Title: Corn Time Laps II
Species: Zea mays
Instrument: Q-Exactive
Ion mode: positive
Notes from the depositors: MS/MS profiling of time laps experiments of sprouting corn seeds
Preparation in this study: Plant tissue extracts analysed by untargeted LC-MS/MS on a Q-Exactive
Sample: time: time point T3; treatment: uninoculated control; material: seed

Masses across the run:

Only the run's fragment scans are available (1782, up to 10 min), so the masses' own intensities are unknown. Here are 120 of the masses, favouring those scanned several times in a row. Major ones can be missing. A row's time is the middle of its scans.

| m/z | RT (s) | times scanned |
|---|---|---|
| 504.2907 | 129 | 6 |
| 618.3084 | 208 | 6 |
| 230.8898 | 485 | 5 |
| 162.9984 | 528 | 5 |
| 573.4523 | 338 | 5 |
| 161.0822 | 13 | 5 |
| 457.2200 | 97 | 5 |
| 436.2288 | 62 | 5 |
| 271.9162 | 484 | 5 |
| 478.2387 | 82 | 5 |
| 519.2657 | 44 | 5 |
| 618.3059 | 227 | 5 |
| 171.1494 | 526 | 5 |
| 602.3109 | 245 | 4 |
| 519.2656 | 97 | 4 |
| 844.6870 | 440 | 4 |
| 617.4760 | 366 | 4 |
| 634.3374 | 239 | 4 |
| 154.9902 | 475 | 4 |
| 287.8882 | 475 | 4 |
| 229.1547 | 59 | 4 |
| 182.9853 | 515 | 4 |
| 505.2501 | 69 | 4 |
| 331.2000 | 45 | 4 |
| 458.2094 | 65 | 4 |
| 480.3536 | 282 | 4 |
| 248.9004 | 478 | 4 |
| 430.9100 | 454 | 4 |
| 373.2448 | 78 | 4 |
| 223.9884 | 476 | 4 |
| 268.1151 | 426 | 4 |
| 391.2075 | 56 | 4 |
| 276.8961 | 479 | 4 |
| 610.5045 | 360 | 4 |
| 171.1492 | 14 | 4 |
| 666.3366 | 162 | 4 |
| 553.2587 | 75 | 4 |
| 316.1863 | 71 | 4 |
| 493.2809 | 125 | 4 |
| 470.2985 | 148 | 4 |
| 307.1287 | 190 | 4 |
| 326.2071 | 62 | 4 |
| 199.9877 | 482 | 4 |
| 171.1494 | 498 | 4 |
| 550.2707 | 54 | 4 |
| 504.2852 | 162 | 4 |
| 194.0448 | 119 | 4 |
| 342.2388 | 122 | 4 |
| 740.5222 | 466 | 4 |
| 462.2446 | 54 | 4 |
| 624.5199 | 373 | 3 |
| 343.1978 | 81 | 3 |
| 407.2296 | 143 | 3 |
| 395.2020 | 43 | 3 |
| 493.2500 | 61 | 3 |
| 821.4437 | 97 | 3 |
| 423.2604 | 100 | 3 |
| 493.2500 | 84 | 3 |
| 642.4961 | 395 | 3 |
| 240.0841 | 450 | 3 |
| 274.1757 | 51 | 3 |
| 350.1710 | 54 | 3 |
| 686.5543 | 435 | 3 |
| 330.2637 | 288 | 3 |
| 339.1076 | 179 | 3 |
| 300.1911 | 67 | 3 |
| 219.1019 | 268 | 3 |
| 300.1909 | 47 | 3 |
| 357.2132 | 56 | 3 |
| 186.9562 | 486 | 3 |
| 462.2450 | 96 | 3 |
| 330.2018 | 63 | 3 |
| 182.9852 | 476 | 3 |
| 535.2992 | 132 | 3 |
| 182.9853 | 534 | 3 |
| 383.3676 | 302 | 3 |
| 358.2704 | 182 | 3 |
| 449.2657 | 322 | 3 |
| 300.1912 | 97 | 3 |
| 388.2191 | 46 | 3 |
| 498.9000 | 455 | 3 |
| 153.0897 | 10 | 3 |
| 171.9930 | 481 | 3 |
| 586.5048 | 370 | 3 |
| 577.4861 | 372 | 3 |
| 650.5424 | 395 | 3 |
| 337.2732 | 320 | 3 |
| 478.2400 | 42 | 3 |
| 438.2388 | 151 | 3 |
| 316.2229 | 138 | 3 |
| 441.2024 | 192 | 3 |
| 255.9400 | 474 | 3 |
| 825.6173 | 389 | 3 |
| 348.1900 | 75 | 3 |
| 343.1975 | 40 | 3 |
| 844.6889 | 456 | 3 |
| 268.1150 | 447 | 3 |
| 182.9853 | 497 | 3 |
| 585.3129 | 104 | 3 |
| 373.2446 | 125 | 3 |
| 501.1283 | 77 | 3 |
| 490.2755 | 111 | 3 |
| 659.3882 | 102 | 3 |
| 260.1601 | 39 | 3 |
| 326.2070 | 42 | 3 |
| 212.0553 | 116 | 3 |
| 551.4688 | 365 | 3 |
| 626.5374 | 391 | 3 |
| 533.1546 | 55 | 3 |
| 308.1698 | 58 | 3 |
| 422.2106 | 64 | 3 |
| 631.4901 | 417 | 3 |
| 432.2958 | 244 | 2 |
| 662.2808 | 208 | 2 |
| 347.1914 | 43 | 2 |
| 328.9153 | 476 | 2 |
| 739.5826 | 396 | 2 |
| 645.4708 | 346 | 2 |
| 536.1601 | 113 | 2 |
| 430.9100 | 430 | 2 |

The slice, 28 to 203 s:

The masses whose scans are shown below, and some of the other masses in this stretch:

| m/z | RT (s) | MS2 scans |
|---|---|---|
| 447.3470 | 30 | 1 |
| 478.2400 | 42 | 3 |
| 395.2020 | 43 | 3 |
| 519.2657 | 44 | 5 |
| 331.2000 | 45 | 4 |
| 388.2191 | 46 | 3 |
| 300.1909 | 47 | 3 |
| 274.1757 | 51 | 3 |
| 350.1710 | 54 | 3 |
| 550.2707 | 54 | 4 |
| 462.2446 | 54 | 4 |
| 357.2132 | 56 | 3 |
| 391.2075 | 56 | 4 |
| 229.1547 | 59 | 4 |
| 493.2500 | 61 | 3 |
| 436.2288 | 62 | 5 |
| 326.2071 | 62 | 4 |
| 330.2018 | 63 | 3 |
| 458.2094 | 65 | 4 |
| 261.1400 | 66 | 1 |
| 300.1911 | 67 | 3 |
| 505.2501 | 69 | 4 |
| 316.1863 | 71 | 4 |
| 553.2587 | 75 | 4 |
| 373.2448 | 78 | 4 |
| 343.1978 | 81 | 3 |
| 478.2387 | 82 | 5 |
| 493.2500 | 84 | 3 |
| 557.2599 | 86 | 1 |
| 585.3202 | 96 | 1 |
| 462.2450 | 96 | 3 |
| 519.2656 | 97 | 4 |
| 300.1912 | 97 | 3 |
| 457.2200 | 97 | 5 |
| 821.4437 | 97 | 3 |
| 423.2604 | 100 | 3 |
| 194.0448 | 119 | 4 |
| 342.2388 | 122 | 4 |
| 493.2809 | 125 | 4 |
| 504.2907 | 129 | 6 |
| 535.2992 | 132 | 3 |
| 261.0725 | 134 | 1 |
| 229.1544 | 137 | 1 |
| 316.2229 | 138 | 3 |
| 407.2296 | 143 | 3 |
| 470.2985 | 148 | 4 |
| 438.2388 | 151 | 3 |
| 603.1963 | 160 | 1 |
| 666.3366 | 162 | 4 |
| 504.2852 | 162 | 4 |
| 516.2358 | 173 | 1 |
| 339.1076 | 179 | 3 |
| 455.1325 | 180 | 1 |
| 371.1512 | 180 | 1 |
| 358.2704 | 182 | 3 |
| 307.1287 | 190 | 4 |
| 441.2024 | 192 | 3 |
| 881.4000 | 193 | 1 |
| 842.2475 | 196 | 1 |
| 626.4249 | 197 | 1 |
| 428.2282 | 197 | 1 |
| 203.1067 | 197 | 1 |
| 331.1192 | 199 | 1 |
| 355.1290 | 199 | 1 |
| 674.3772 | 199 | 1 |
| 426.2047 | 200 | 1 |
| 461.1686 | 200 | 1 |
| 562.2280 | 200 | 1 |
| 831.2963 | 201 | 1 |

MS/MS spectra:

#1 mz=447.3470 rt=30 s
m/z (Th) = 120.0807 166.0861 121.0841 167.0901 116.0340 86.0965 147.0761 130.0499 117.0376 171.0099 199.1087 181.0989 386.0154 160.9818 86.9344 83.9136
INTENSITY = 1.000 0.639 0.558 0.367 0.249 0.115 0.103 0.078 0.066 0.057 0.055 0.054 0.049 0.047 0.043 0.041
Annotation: Small ions: 147.0761 C5H11N2O3+, 130.0499 C5H8NO3+, 120.0807 C8H10N+, 116.0340 C4H6NO3+, 86.0965 C5H12N+. Commonly read as 120.0807 (phenylalanine immonium), though other structures fit. No formula scored well. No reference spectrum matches.

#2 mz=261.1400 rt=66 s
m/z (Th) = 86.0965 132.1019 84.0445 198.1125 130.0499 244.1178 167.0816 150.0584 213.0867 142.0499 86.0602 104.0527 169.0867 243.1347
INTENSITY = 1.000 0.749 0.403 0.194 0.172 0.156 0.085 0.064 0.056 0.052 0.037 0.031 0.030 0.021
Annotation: Small ions: 86.0965 C5H12N+, 84.0445 C4H6NO+. Commonly read as 86.0965 (leucine or isoleucine immonium), 84.0445 (glutamate or glutamine fragment), though other structures fit. No formula scored well. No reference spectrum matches.

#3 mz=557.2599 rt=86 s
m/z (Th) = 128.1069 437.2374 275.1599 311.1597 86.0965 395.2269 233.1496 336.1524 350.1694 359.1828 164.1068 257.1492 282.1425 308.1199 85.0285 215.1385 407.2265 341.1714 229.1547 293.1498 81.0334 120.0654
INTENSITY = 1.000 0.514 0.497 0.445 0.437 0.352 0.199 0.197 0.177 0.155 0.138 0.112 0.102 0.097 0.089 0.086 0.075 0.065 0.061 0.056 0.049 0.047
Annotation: Small ions: 86.0965 C5H12N+, 85.0285 C4H5O2+. Commonly read as 86.0965 (leucine or isoleucine immonium), though other structures fit. No formula scored well. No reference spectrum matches.

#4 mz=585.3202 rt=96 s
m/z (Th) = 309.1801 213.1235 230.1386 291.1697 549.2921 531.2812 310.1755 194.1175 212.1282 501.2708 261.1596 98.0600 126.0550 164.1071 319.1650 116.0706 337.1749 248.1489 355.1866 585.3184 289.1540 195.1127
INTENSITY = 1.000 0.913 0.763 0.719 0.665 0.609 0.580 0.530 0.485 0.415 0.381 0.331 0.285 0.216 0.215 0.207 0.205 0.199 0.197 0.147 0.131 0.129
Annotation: Small ions: 116.0706 C5H10NO2+. No formula scored well. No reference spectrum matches.

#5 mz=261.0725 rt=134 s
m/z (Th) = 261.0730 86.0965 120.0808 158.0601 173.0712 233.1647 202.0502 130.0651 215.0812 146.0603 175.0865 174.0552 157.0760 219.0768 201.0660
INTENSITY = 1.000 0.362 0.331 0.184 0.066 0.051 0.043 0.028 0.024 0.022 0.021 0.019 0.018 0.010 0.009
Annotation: Candidate ion formulas, none certain: C10H17N2O2S2+ 0.12. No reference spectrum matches.

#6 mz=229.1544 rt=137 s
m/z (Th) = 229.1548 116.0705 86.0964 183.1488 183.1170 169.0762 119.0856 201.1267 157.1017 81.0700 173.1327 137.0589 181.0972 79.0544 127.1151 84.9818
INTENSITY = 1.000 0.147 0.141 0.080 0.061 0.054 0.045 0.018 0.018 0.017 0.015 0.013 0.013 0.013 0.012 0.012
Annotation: Likely formula C11H20N2O3 ([M+H]+, ion C11H21N2O3+). Likely class: Carboxylic acids and derivatives.
Peak formulas, by exact mass: 79.0544 C6H7+; 81.0700 C6H9+; 86.0964 C5H12N+; 116.0705 C5H10NO2+; 119.0856 C9H11+; 137.0589 C8H9O2+; 181.0972 C9H13N2O2+; 183.1488 C10H19N2O+ (CH2O2 lost); 229.1548 C11H21N2O3+ (precursor)
Possible structures for C11H20N2O3 [M+H]+ (probability): Leucylproline, CC(C)CC(N)C(=O)N1CCCC1C(=O)O, p=0.13; H-Ile-Pro-OH, CCC(C)C(N)C(=O)N1CCCC1C(=O)O, p=0.10; not listed, p=0.77

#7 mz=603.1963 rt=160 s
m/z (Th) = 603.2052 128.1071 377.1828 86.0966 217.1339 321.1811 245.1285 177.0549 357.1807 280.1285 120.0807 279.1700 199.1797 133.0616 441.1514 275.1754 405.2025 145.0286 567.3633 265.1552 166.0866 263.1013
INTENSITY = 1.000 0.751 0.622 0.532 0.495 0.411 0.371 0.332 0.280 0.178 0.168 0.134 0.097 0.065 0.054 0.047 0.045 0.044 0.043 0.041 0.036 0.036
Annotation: Small ions: 120.0807 C8H10N+, 86.0966 C5H12N+. Commonly read as 120.0807 (phenylalanine immonium), 86.0966 (leucine or isoleucine immonium), though other structures fit. No formula scored well. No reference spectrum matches.

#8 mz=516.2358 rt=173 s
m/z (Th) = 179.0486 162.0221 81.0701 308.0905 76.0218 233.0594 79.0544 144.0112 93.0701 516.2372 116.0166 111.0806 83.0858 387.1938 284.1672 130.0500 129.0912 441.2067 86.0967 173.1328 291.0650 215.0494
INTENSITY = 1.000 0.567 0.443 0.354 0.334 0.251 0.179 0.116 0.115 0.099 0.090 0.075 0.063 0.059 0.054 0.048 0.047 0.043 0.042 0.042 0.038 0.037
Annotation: Ion formula probably C23H38N3O8S+. Likely class: Carboxylic acids and derivatives.
Peak formulas, by exact mass: 76.0218 C2H6NS+; 79.0544 C6H7+; 81.0701 C6H9+; 83.0858 C6H11+; 86.0967 C5H12N+; 93.0701 C7H9+; 111.0806 C7H11O+; 116.0166 C4H6NOS+; 129.0912 C7H13O2+; 130.0500 C5H8NO3+; 144.0112 C5H6NO2S+; 162.0221 C5H8NO3S+; 173.1328 C13H17+; 284.1672 C15H26NO2S+; 308.0905 C10H18N3O6S+; 387.1938 C18H31N2O5S+; 441.2067 C21H33N2O6S+ (C2H5NO2 lost); 516.2372 C23H38N3O8S+ (precursor)

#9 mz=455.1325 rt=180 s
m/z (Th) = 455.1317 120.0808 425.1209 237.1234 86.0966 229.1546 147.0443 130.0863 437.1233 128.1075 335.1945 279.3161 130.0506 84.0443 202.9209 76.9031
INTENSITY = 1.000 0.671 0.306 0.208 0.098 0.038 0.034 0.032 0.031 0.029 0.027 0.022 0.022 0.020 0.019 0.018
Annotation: Neutral losses: CH2O to 425.1209. Candidate ion formulas, none certain: C16H27N2O11S+ 0.67; C23H20N4NaO5+ 0.08. If C16H27N2O11S+: peaks explained: 437.1233 C16H25N2O10S+, 425.1209 C15H25N2O10S+, 237.1234 C12H17N2O3+, 229.1546 C11H21N2O3+, 147.0443 C9H7O2+, 130.0863 C6H12NO2+, 128.1075 C7H14NO+, 120.0808 C8H10N+, 86.0966 C5H12N+. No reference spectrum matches.

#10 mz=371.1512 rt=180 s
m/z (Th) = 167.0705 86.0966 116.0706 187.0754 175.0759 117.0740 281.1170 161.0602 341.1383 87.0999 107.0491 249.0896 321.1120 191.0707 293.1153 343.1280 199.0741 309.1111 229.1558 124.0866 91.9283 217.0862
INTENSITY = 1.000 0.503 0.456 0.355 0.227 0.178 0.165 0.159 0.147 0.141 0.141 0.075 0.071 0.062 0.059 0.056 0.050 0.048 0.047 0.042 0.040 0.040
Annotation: Small ions: 116.0706 C5H10NO2+, 86.0966 C5H12N+. Commonly read as 86.0966 (leucine or isoleucine immonium), though other structures fit. No formula scored well. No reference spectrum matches.

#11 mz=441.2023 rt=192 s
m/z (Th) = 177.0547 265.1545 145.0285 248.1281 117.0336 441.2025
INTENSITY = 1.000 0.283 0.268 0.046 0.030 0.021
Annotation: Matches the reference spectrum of Diferuloyl putrescine. Formula C24H28N2O6, ion [M+H]+, structure COc1cc(C=CC(=O)NCCCCNC(=O)C=Cc2ccc(O)c(OC)c2)ccc1O. Class: Benzenoids / Phenols.
Peak formulas, by exact mass: 117.0336 C8H5O+; 145.0285 C9H5O2+; 177.0547 C10H9O3+ feruloyl acylium; 248.1281 C14H18NO3+; 265.1545 C14H21N2O3+; 441.2025 C24H29N2O6+ (precursor)

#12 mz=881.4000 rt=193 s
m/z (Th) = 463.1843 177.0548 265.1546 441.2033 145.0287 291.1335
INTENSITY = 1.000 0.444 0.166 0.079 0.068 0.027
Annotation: Elutes with scan 11, and the two masses fit one molecule, C24H28N2O6, as [M+H]+ there and [2M+H]+ here. That would make the ion C48H57N4O12+.
Peak formulas, by exact mass: 145.0287 C9H5O2+; 177.0548 C10H9O3+; 265.1546 C14H21N2O3+; 441.2033 C24H29N2O6+

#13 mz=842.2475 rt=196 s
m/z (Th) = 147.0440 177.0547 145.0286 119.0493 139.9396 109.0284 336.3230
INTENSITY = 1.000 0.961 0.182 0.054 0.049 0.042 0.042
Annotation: Likely formula C40H40O19 ([M+NH4]+, ion C40H44NO19+).
Peak formulas, by exact mass: 109.0284 C6H5O2+; 119.0493 C8H7O+; 145.0286 C9H5O2+; 147.0440 C9H7O2+; 177.0547 C10H9O3+
Possible structures for C40H43NO19 [M+H]+ (probability): COc1cc(C=CC(=O)OC2C(OCC3OC(Oc4cc5c(cc4O)CC(C(=O)O)N5C(=O)C=Cc4ccc(O)cc4)C(O)C(O)C3O)OC(CO)C(O)C2O)ccc1O, p=0.13; COc1cc(C=CC(=O)OCC2OC(OCC3OC(Oc4cc5c(cc4O)CC(C(=O)O)N5C(=O)C=Cc4ccc(O)cc4)C(O)C(O)C3O)C(O)C(O)C2O)ccc1O, p=0.10; not listed, p=0.77

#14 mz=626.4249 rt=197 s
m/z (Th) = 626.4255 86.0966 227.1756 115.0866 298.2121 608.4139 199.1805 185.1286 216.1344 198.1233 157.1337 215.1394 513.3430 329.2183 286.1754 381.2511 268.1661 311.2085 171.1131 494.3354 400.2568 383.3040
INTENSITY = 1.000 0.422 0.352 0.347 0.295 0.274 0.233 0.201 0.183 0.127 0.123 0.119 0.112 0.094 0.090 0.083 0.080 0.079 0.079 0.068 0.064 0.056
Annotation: Likely formula C30H55N7O7 ([M+H]+, ion C30H56N7O7+). Likely class: Carboxylic acids and derivatives.
Peak formulas, by exact mass: 86.0966 C5H12N+; 115.0866 C5H11N2O+; 157.1337 C8H17N2O+; 171.1131 C8H15N2O2+; 185.1286 C9H17N2O2+; 198.1233 C9H16N3O2+; 199.1805 C11H23N2O+; 215.1394 C10H19N2O3+; 216.1344 C9H18N3O3+; 227.1756 C12H23N2O2+; 268.1661 C13H22N3O3+; 286.1754 C13H24N3O4+; 298.2121 C15H28N3O3+; 311.2085 C15H27N4O3+; 329.2183 C15H29N4O4+; 494.3354 C25H44N5O5+; 513.3430 C29H45N4O4+; 608.4139 C30H54N7O6+ (H2O lost); 626.4255 C30H56N7O7+ (precursor)

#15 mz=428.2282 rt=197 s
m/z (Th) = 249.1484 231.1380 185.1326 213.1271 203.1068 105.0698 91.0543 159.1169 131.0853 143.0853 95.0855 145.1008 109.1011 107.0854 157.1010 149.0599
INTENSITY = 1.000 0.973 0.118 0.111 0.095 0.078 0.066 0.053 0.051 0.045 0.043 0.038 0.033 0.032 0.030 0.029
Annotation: Likely formula C21H30O8 ([M+NH4]+, ion C21H34NO8+). Likely class: Prenol lipids.
Peak formulas, by exact mass: 91.0543 C7H7+; 95.0855 C7H11+; 105.0698 C8H9+; 131.0853 C10H11+; 143.0853 C11H11+; 159.1169 C12H15+; 185.1326 C14H17+; 203.1068 C13H15O2+; 213.1271 C15H17O+; 231.1380 C15H19O2+; 249.1484 C15H21O3+

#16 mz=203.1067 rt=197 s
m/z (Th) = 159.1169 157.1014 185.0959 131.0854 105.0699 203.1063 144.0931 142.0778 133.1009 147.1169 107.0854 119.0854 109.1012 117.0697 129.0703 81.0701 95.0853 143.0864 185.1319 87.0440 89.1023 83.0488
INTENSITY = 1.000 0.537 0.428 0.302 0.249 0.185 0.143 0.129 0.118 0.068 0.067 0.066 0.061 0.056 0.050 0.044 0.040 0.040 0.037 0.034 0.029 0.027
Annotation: Ion formula C13H15O2+; adduct and structure open.
Peak formulas, by exact mass: 81.0701 C6H9+; 105.0699 C8H9+ (C5H6O2 lost); 107.0854 C8H11+ (C5H4O2 lost); 117.0697 C9H9+ (C4H6O2 lost); 119.0854 C9H11+ (C4H4O2 lost); 129.0703 C10H9+ (C3H6O2 lost); 131.0854 C10H11+ (C3H4O2 lost); 133.1009 C10H13+ (C3H2O2 lost); 142.0778 C11H10+•; 144.0931 C11H12+•; 147.1169 C11H15+ (C2O2 lost); 157.1014 C12H13+ (CH2O2 lost); 159.1169 C12H15+ (CO2 lost); 185.0959 C13H13O+ (H2O lost); 203.1063 C13H15O2+ (precursor)

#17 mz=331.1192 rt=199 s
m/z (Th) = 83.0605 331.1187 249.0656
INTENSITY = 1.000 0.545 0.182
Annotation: Tentatively Auranthine, O=C1NC2CCc3nc4ccccc4c(=O)n3C2=Nc2ccccc21 (C19H14N4O2, [M+H]+). Likely class: Benzodiazepines.
Peak formulas, by exact mass: 83.0605 C4H7N2+; 249.0656 C15H9N2O2+ (C4H6N2 lost); 331.1187 C19H15N4O2+ (precursor)
Possible structures for C19H14N4O2 [M+H]+ (probability): Auranthine, O=C1NC2CCc3nc4ccccc4c(=O)n3C2=Nc2ccccc21, p=0.58; Cn1cncc1C1(O)c2ccccc2-n2c1nc1ccccc1c2=O (in silico), p=0.03; N#CCCC1NC(=O)c2ccccc2-n2c1nc1ccccc1c2=O, p=0.03; not listed, p=0.36

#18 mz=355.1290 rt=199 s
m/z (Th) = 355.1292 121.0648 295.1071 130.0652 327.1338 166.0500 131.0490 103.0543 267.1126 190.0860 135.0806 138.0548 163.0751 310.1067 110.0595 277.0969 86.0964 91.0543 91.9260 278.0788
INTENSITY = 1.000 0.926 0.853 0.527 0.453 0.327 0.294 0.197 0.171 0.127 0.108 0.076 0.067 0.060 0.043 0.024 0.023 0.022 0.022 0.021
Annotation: Ion formula probably C19H19N2O5+.
Peak formulas, by exact mass: 103.0543 C8H7+; 110.0595 C6H8NO+; 121.0648 C8H9O+; 130.0652 C9H8N+; 131.0490 C9H7O+; 135.0806 C9H11O+; 138.0548 C7H8NO2+; 163.0751 C10H11O2+; 166.0500 C8H8NO3+; 190.0860 C11H12NO2+; 267.1126 C16H15N2O2+ (C3H4O3 lost); 295.1071 C17H15N2O3+ (C2H4O2 lost); 310.1067 C18H16NO4+ (CH3NO lost); 327.1338 C18H19N2O4+ (CO lost); 355.1292 C19H19N2O5+ (precursor)

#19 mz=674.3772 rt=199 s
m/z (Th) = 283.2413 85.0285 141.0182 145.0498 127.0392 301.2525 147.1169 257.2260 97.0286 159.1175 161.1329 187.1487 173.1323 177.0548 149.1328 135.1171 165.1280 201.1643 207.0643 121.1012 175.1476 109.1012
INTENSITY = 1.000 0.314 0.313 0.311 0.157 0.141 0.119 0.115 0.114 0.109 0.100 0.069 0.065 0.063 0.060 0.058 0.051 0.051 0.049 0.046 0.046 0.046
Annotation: Likely formula C33H52O13 ([M+NH4]+, ion C33H56NO13+). Likely class: Steroids and steroid derivatives.
Peak formulas, by exact mass: 85.0285 C4H5O2+; 97.0286 C5H5O2+; 109.1012 C8H13+; 121.1012 C9H13+; 127.0392 C6H7O3+; 135.1171 C10H15+; 141.0182 C6H5O4+; 145.0498 C6H9O4+; 147.1169 C11H15+; 149.1328 C11H17+; 159.1175 C12H15+; 161.1329 C12H17+; 165.1280 C11H17O+; 173.1323 C13H17+; 175.1476 C13H19+; 177.0548 C10H9O3+; 187.1487 C14H19+; 201.1643 C15H21+; 207.0643 C11H11O4+; 257.2260 C19H29+; 283.2413 C21H31+; 301.2525 C21H33O+

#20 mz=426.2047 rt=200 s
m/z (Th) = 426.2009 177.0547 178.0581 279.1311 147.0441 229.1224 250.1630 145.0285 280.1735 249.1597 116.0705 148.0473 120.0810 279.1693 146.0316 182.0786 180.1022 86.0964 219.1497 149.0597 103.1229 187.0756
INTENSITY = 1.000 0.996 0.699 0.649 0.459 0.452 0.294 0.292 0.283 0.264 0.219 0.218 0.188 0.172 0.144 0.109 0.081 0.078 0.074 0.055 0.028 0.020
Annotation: Small ions: 120.0810 C8H10N+, 116.0705 C5H10NO2+, 86.0964 C5H12N+. Commonly read as 120.0810 (phenylalanine immonium), though other structures fit. No formula scored well. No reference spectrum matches.

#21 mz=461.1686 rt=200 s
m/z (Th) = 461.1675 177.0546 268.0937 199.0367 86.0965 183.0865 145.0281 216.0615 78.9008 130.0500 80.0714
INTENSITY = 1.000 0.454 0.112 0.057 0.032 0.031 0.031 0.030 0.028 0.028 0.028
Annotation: Likely formula C24H26N2O6 ([M+Na]+, ion C24H26N2NaO6+). Likely class: Cinnamic acids and derivatives.
Peak formulas, by exact mass: 86.0965 C5H12N+; 130.0500 C5H8NO3+; 145.0281 C9H5O2+; 177.0546 C10H9O3+; 183.0865 C6H15O6+; 199.0367 C10H8NaO3+; 268.0937 C14H15NNaO3+; 461.1675 C24H26N2NaO6+ (precursor)
Possible structures for C24H26N2O6 [M+Na]+ (probability): COc1cc(C=CC(=O)NCC=CCNC(=O)C=Cc2ccc(O)c(OC)c2)ccc1O (in silico), p=0.10; COc1cc(C=CC(=O)NC2CCC2NC(=O)C=Cc2ccc(O)c(OC)c2)ccc1O (in silico), p=0.05; COc1ccc(C=CC(=O)NC2CC(NC(=O)C=Cc3ccc(OC)c(O)c3)C2)cc1O, p=0.04; COc1cc(C=CC(=O)N2CCN(C(=O)C=Cc3ccc(O)c(OC)c3)CC2)ccc1O, p=0.03; not listed, p=0.78

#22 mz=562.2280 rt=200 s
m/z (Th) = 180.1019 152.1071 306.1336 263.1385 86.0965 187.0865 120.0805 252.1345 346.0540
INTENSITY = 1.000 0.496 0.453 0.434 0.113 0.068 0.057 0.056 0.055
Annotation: Small ions: 152.1071 C9H14NO+, 120.0805 C8H10N+, 86.0965 C5H12N+. No formula scored well. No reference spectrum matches.

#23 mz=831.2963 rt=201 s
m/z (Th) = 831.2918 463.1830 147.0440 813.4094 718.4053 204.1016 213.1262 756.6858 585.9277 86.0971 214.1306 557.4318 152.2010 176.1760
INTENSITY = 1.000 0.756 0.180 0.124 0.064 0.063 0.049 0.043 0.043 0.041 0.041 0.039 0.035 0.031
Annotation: Ion formula probably C41H48N2NaO15+. Another ion of the same compound would help confirm this.
Peak formulas, by exact mass: 86.0971 C5H12N+; 147.0440 C9H7O2+; 204.1016 C12H14NO2+; 831.2918 C41H48N2NaO15+ (precursor)

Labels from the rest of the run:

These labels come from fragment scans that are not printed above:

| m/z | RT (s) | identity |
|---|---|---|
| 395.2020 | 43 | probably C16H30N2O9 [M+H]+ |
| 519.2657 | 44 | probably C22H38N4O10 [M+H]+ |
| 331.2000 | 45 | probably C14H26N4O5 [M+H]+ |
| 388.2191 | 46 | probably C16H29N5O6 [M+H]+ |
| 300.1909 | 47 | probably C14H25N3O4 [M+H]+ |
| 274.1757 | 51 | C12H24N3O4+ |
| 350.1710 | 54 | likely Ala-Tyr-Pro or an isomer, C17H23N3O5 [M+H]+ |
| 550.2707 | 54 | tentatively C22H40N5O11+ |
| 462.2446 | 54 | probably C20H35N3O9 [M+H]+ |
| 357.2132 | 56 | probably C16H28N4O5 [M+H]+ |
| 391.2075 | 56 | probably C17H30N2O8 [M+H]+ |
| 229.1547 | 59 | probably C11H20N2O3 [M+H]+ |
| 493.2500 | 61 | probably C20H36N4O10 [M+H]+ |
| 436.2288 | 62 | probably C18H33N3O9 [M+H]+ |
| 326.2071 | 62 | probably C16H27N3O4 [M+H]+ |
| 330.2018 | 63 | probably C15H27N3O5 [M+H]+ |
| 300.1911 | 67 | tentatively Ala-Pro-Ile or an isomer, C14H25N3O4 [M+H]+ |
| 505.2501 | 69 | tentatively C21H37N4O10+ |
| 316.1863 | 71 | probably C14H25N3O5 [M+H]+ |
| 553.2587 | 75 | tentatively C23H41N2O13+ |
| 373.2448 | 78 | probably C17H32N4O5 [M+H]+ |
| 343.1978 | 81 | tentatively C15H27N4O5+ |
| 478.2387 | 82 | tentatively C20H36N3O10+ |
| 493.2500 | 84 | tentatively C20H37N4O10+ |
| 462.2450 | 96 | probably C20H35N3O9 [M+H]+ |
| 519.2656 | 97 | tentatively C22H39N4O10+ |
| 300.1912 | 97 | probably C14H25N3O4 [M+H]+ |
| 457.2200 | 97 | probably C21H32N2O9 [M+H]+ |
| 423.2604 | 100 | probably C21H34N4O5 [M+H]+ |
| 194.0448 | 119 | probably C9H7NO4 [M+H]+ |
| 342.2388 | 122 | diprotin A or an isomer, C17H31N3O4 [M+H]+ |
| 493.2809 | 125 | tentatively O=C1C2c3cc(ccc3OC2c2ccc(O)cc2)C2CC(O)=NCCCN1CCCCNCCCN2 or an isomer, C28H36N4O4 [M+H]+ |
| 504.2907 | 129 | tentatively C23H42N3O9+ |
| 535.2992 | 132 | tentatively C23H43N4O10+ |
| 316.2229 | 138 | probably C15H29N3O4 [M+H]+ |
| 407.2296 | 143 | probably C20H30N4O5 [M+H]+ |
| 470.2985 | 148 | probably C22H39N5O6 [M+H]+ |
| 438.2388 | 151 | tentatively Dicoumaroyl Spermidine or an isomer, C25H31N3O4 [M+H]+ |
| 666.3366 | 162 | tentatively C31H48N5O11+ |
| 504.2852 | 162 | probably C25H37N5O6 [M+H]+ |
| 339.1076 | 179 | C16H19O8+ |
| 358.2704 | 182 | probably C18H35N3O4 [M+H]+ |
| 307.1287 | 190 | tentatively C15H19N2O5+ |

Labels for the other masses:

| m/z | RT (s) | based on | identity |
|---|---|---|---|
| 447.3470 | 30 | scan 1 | unassigned |
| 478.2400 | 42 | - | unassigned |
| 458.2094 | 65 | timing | probably [M+Na]+ of the molecule that gives 436.2288 (C18H33N3O9) |
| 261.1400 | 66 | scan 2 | unassigned |
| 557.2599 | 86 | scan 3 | unassigned |
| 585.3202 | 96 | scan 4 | unassigned |
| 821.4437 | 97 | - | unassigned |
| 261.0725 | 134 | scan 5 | unassigned |
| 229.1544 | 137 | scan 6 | probably C11H20N2O3 [M+H]+ |
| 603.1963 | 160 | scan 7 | unassigned |
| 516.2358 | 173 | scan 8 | tentatively C23H38N3O8S+ |
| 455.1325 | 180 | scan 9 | unassigned |
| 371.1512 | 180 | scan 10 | unassigned |
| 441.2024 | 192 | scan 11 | putatively Diferuloyl putrescine, C24H28N2O6 [M+H]+ |
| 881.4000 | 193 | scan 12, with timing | probably [2M+H]+ of the molecule that gives 441.2024 (putatively Diferuloyl putrescine) |
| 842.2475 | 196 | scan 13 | probably C40H40O19 [M+NH4]+ |
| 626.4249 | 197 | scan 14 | probably C30H55N7O7 [M+H]+ |
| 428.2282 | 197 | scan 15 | probably C21H30O8 [M+NH4]+ |
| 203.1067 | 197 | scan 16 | C13H15O2+ |
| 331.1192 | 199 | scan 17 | tentatively Auranthine, C19H14N4O2 [M+H]+ |
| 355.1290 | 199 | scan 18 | tentatively C19H19N2O5+ |
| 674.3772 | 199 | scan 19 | probably C33H52O13 [M+NH4]+ |
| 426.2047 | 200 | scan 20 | unassigned |
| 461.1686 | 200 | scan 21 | probably C24H26N2O6 [M+Na]+ |
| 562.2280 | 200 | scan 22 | unassigned |
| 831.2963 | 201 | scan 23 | tentatively C41H48N2NaO15+ |

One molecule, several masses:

- At 62 s, 2 masses probably come from one molecule, C18H33N3O9: 436.2288 [M+H]+ and 458.2094 [M+Na]+.
- At 192 s, 2 masses probably come from one molecule, putatively Diferuloyl putrescine (C24H28N2O6): 441.2024 [M+H]+ and 881.4000 [2M+H]+.